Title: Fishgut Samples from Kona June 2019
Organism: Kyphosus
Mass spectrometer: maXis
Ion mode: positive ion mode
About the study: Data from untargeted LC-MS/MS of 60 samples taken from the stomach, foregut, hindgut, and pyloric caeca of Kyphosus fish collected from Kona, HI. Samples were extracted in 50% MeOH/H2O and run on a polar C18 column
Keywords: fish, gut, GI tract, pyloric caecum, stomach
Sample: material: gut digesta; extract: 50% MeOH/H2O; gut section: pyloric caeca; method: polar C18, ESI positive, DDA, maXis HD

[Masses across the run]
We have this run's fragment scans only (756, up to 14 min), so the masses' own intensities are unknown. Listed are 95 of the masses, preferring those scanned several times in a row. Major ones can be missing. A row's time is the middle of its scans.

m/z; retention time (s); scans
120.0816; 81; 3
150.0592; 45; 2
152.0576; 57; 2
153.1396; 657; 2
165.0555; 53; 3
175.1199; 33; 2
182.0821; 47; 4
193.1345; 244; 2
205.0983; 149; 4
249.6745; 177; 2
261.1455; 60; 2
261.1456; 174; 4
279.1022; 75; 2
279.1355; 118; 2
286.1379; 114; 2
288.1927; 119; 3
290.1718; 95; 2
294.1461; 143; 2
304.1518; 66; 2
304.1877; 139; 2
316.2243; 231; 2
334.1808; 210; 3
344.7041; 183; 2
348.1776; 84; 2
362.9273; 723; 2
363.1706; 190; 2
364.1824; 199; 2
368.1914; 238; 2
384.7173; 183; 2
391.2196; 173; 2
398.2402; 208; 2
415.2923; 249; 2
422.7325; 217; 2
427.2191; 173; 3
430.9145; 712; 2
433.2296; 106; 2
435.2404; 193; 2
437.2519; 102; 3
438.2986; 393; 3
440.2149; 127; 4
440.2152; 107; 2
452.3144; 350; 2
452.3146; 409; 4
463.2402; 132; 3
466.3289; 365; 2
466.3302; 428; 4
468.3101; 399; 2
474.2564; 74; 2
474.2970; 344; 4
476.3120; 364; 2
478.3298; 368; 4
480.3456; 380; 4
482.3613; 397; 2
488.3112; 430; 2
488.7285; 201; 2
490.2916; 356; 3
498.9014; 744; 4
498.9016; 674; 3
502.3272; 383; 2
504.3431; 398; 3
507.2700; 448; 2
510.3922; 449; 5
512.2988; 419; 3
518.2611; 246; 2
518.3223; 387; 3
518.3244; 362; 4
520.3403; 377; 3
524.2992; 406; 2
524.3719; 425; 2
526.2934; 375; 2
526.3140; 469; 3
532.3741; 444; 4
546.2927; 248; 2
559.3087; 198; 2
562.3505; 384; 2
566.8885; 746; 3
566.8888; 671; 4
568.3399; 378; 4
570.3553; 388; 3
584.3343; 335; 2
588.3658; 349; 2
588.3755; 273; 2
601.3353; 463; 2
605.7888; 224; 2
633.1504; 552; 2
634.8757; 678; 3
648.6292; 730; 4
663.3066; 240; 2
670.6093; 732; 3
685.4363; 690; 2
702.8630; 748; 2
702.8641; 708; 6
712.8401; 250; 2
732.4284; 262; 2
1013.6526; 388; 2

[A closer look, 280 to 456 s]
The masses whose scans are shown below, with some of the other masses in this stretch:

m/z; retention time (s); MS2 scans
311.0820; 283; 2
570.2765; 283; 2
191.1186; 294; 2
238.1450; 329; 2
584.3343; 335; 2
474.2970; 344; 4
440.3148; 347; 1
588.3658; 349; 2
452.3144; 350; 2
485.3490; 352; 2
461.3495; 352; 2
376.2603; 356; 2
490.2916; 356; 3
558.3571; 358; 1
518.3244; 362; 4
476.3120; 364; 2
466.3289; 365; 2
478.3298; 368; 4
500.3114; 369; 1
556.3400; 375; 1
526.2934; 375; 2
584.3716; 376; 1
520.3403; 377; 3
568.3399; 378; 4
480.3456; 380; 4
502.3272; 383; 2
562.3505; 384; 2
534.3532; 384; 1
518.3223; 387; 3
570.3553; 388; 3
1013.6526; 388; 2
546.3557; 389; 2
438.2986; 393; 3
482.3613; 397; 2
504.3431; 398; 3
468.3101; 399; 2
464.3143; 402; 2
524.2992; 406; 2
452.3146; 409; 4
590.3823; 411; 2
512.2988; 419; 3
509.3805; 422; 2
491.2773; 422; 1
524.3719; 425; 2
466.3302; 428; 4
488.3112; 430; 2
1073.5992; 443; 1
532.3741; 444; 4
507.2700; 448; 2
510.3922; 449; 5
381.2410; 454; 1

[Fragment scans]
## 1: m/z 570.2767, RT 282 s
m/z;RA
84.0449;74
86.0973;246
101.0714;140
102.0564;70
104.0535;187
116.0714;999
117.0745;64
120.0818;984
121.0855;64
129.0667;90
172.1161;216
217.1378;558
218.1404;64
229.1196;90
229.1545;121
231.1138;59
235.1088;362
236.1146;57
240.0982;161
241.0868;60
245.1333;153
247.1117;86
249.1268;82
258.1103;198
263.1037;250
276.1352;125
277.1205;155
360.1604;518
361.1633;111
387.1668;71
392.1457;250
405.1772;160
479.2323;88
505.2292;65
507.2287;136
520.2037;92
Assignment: Fragments with one fitting formula: 129.0667 C5H9N2O2+, 116.0714 C5H10NO2+, 102.0564 C4H8NO2+, 101.0714 C4H9N2O+, 86.0973 C5H12N+, 84.0449 C4H6NO+. Formula: undetermined. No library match.

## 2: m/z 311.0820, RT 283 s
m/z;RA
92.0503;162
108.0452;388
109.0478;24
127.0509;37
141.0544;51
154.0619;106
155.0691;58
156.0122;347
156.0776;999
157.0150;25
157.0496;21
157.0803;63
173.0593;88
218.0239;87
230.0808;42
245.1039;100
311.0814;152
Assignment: Likely Sulfadimethoxine, COc1cc(NS(=O)(=O)c2ccc(N)cc2)nc(OC)n1 (C12H14N4O4S, [M+H]+).
Possible structures for C12H14N4O4S [M+H]+ (probability): Sulfadimethoxine, COc1cc(NS(=O)(=O)c2ccc(N)cc2)nc(OC)n1, p=79%; sulphamoprine, COc1cc(OC)nc(NS(=O)(=O)c2ccc(N)cc2)n1, p=9%; Sulfadoxine, COc1ncnc(NS(=O)(=O)c2ccc(N)cc2)c1OC, p=5%; something else, p=7%
Peaks: 311.0814 = C12H15N4O4S+ precursor; 245.1039 = C12H13N4O2+ loss of H2O2S; 218.0239 = C6H8N3O4S+ loss of C6H7N; 156.0776 = C6H10N3O2+; 156.0122 = C6H6NO2S+; 154.0619 = C6H8N3O2+; 108.0452 = C6H6NO+; 92.0503 = C6H6N+

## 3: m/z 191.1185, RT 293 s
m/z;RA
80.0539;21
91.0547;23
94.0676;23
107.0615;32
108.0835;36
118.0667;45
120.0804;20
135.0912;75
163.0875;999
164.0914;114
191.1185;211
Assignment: Ion C11H15N2O+, likely [M+H]+ of C11H14N2O; structure open.
Peaks: 191.1185 = C11H15N2O+ precursor; 163.0875 = C9H11N2O+ loss of C2H4; 118.0667 = C8H8N+ loss of C3H7NO

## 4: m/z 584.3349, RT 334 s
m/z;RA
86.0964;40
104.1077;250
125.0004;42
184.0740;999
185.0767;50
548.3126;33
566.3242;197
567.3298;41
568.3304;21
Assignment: Ion C30H51NO8P+, likely [M+H]+ of C30H50NO8P; structure open. Likely class: Glycerophospholipids.
Peaks: 566.3242 = C30H49NO7P+ loss of H2O; 184.0740 = C5H15NO4P+; 125.0004 = C2H6O4P+; 104.1077 = C5H14NO+; 86.0964 = C5H12N+

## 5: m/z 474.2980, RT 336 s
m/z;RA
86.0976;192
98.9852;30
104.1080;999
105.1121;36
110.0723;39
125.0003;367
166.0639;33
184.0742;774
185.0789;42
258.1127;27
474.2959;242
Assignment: Ion formula probably C24H45NO6P+.
Peaks: 474.2959 = C24H45NO6P+ precursor; 184.0742 = C5H15NO4P+; 125.0003 = C2H6O4P+; 104.1080 = C5H14NO+; 86.0976 = C5H12N+

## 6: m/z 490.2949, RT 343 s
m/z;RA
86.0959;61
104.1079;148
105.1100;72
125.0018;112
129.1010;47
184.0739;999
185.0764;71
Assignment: lysophosphatidylcholine; LPC 16:3; C24H44NO7P; [M+H]+.
Peaks: 184.0739 = C5H15NO4P+; 104.1079 = C5H14NO+

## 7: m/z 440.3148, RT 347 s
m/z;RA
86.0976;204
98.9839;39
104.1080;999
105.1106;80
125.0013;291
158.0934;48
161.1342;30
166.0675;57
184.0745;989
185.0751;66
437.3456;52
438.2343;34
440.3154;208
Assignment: Ion C21H47NO6P+, likely [M+H]+ of C21H46NO6P; structure open.
Peaks: 440.3154 = C21H47NO6P+ precursor; 184.0745 = C5H15NO4P+; 125.0013 = C2H6O4P+; 104.1080 = C5H14NO+; 86.0976 = C5H12N+

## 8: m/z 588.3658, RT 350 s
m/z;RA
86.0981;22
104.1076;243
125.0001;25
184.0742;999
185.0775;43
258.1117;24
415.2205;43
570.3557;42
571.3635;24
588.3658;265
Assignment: Lipid PC 22:3 (C30H54NO8P, [M+H]+); chains and positions are not fixed.
Peaks: 588.3658 = C30H55NO8P+ precursor; 570.3557 = C30H53NO7P+ loss of H2O; 184.0742 = C5H15NO4P+; 104.1076 = C5H14NO+

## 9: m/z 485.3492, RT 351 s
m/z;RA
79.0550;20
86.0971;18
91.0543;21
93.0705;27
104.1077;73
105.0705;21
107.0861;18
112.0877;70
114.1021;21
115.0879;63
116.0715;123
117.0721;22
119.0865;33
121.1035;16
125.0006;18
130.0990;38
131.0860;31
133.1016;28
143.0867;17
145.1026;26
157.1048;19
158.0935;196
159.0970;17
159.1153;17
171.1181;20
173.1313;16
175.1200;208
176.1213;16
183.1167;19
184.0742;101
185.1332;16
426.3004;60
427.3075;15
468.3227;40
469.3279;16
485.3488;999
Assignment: FA 22:6 amide of arginine, C28H44N4O3, [M+H]+ (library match). The chain is known only by its carbons and double bonds.
Peaks: 485.3488 = C28H45N4O3+ precursor; 468.3227 = C28H42N3O3+ loss of NH3; 427.3075 = C25H39N4O2+ loss of C3H6O; 426.3004 = C27H40NO3+ loss of CH5N3; 185.1332 = C14H17+; 175.1200 = C6H15N4O2+; 171.1181 = C13H15+; 158.0935 = C6H12N3O2+; 145.1026 = C11H13+; 143.0867 = C11H11+; 133.1016 = C10H13+; 131.0860 = C10H11+; 130.0990 = C5H12N3O+; 119.0865 = C9H11+; 116.0715 = C5H10NO2+; 115.0879 = C5H11N2O+; 112.0877 = C5H10N3+; 107.0861 = C8H11+; 105.0705 = C8H9+; 93.0705 = C7H9+; 91.0543 = C7H7+; 79.0550 = C6H7+

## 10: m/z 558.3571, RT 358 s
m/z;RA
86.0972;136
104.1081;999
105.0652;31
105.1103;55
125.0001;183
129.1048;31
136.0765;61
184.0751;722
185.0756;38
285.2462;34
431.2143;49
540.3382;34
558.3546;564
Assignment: Fragments are those of a lysophosphatidylcholine. Mass fits LPC 21:4, C29H52NO7P, as [M+H]+. Double-bond position and branching are not determined.
Peaks: 558.3546 = C29H53NO7P+ precursor; 184.0751 = C5H15NO4P+; 136.0765 = C8H10NO+; 125.0001 = C2H6O4P+; 104.1081 = C5H14NO+; 86.0972 = C5H12N+

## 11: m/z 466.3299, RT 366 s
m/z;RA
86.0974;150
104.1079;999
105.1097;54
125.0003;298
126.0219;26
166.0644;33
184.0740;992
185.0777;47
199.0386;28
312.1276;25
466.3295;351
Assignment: Ion C23H49NO6P+, likely [M+H]+ of C23H48NO6P; structure open.
Peaks: 466.3295 = C23H49NO6P+ precursor; 184.0740 = C5H15NO4P+; 125.0003 = C2H6O4P+; 104.1079 = C5H14NO+; 86.0974 = C5H12N+

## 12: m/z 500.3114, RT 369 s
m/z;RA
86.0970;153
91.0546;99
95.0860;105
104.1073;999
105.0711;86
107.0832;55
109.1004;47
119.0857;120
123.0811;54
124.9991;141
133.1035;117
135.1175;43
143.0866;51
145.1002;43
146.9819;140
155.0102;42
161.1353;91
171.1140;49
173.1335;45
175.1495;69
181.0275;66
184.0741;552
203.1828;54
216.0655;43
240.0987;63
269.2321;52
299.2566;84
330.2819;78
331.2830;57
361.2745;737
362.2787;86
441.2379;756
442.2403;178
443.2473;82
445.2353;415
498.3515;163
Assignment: Ion formula probably C24H48NNaO6P+.
Peaks: 441.2379 = C21H39NaO6P+ loss of C3H9N; 330.2819 = C22H36NO+; 175.1495 = C13H19+; 173.1335 = C13H17+; 146.9819 = C2H5NaO4P+; 143.0866 = C11H11+; 135.1175 = C10H15+; 123.0811 = C8H11O+; 119.0857 = C9H11+; 105.0711 = C8H9+; 104.1073 = C5H14NO+; 95.0860 = C7H11+; 91.0546 = C7H7+; 86.0970 = C5H12N+

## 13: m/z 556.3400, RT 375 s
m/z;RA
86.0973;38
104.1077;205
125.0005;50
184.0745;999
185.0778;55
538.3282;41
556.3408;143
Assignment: Fragments are those of a lysophosphatidylcholine. Mass fits LPC 21:5, C29H50NO7P, as [M+H]+.
Peaks: 556.3408 = C29H51NO7P+ precursor; 184.0745 = C5H15NO4P+; 125.0005 = C2H6O4P+; 104.1077 = C5H14NO+

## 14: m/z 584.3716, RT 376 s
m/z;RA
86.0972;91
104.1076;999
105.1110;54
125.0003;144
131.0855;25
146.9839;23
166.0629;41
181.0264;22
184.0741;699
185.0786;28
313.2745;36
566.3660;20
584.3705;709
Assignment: Fragments with one fitting formula: 104.1076 C5H14NO+, 86.0972 C5H12N+. Formula: undetermined. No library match.

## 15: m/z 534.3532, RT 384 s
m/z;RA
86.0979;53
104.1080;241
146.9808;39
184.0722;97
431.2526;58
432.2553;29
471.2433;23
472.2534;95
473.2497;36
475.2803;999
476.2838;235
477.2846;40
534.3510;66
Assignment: Tentatively 1-O-(2-methoxyhexadecyl)-glycerol-3-phosphocholine, CCCCCCCCCCCCCCC(COCC(O)COP(=O)([O-])OCC[N+](C)(C)C)OC or a related isomer (C25H54NO7P, [M+Na]+).
Peaks: 534.3510 = C25H54NNaO7P+ precursor; 475.2803 = C22H45NaO7P+ loss of C3H9N; 104.1080 = C5H14NO+; 86.0979 = C5H12N+

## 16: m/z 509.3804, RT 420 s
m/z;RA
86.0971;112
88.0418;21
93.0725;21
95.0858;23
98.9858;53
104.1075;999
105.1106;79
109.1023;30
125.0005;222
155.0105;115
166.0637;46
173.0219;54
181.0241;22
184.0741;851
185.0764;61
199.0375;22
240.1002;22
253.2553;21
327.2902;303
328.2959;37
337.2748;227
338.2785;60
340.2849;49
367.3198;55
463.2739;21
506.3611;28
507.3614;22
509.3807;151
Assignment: Fragments with one fitting formula: 104.1075 C5H14NO+, 86.0971 C5H12N+. Formula: undetermined. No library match.

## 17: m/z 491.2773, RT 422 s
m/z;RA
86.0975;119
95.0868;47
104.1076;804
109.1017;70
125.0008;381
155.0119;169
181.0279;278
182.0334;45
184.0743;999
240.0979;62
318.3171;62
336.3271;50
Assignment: Fragments with one fitting formula: 109.1017 C8H13+, 104.1076 C5H14NO+, 86.0975 C5H12N+. Formula: undetermined. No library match.

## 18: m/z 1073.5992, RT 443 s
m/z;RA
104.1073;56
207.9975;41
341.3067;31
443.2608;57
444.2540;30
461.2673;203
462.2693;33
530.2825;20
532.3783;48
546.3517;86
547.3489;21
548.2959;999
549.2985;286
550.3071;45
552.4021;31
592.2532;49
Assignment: Ion formula probably C48H96N2NaO18P2+. Some main peaks are unassigned, so the spectrum may be mixed.

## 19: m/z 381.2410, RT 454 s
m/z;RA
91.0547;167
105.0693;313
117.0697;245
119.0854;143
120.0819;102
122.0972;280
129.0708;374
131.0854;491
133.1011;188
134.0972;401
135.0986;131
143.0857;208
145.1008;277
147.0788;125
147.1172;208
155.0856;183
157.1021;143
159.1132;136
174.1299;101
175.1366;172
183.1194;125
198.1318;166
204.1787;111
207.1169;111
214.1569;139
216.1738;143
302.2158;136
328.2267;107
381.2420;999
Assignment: Fragments with one fitting formula: 174.1299 C12H16N+, 157.1021 C12H13+, 147.1172 C11H15+, 143.0857 C11H11+, 134.0972 C9H12N+, 129.0708 C10H9+, 122.0972 C8H12N+, 91.0547 C7H7+. Tentative formulas, best first: C17H37N2O5S+ 0.10. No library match.

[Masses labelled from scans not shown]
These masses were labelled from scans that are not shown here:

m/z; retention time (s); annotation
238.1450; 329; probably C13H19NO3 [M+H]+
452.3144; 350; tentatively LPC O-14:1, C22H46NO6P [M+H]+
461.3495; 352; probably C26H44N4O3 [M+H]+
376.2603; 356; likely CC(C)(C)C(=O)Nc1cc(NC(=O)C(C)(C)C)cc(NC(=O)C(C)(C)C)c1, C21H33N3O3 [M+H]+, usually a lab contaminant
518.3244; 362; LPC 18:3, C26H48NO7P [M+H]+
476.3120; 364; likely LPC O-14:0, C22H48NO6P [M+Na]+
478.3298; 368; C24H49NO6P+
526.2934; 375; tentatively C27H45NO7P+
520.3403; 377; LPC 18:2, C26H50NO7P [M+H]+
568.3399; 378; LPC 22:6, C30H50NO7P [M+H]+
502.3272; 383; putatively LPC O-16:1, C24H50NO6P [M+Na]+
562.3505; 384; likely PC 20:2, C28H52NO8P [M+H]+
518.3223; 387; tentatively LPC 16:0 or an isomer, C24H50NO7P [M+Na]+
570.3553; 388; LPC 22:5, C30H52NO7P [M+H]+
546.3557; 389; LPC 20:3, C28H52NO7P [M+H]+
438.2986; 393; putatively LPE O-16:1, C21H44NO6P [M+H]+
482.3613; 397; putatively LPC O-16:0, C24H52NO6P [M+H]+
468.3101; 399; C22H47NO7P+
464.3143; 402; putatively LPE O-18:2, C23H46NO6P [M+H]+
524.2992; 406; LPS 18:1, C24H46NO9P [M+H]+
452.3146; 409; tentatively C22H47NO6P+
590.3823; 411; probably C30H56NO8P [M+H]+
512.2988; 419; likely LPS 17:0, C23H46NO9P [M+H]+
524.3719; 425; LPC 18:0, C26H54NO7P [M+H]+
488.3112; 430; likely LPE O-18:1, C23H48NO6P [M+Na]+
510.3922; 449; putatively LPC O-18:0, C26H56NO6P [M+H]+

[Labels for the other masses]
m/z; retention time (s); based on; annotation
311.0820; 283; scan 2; likely Sulfadimethoxine, C12H14N4O4S [M+H]+, often an added standard
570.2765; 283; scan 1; no label
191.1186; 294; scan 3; probably C11H14N2O [M+H]+
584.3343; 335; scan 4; probably C30H50NO8P [M+H]+
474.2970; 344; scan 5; tentatively C24H45NO6P+
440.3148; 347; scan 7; probably C21H46NO6P [M+H]+
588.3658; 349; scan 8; PC 22:3, C30H54NO8P [M+H]+
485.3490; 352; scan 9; putatively FA 22:6 amide of arginine, C28H44N4O3 [M+H]+
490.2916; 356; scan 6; LPC 16:3, C24H44NO7P [M+H]+
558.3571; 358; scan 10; LPC 21:4, C29H52NO7P [M+H]+
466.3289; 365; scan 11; probably C23H48NO6P [M+H]+
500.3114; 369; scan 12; tentatively C24H48NNaO6P+
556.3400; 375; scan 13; LPC 21:5, C29H50NO7P [M+H]+
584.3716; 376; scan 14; no label
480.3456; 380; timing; probably [M+H]+ of the molecule that gives 502.3272 (putatively LPC O-16:1)
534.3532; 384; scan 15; tentatively 1-O-(2-methoxyhexadecyl)-glycerol-3-phosphocholine or an isomer, C25H54NO7P [M+Na]+
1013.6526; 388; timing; probably [2M+Na]+ of the molecule that gives 518.3223 (tentatively LPC 16:0 or an isomer)
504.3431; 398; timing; probably [M+Na]+ of the molecule that gives 482.3613 (putatively LPC O-16:0)
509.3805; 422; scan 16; no label
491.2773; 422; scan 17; no label
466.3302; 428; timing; probably [M+H]+ of the molecule that gives 488.3112 (likely LPE O-18:1)
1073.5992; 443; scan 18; tentatively C48H96N2NaO18P2+ (the spectrum may be mixed)
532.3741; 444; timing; probably [M+Na]+ of the molecule that gives 510.3922 (putatively LPC O-18:0)
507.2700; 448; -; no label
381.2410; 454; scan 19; no label

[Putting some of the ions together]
- At 383 s, 2 masses probably come from one molecule, putatively LPC O-16:1 (C24H50NO6P): 502.3272 [M+Na]+ and 480.3456 [M+H]+.
- At 387 s, 2 masses probably come from one molecule, tentatively LPC 16:0 or an isomer (C24H50NO7P): 518.3223 [M+Na]+ and 1013.6526 [2M+Na]+.
- At 397 s, 2 masses probably come from one molecule, putatively LPC O-16:0 (C24H52NO6P): 482.3613 [M+H]+ and 504.3431 [M+Na]+.
- At 430 s, 2 masses probably come from one molecule, likely LPE O-18:1 (C23H48NO6P): 488.3112 [M+Na]+ and 466.3302 [M+H]+.
- At 449 s, 2 masses probably come from one molecule, putatively LPC O-18:0 (C26H56NO6P): 510.3922 [M+H]+ and 532.3741 [M+Na]+.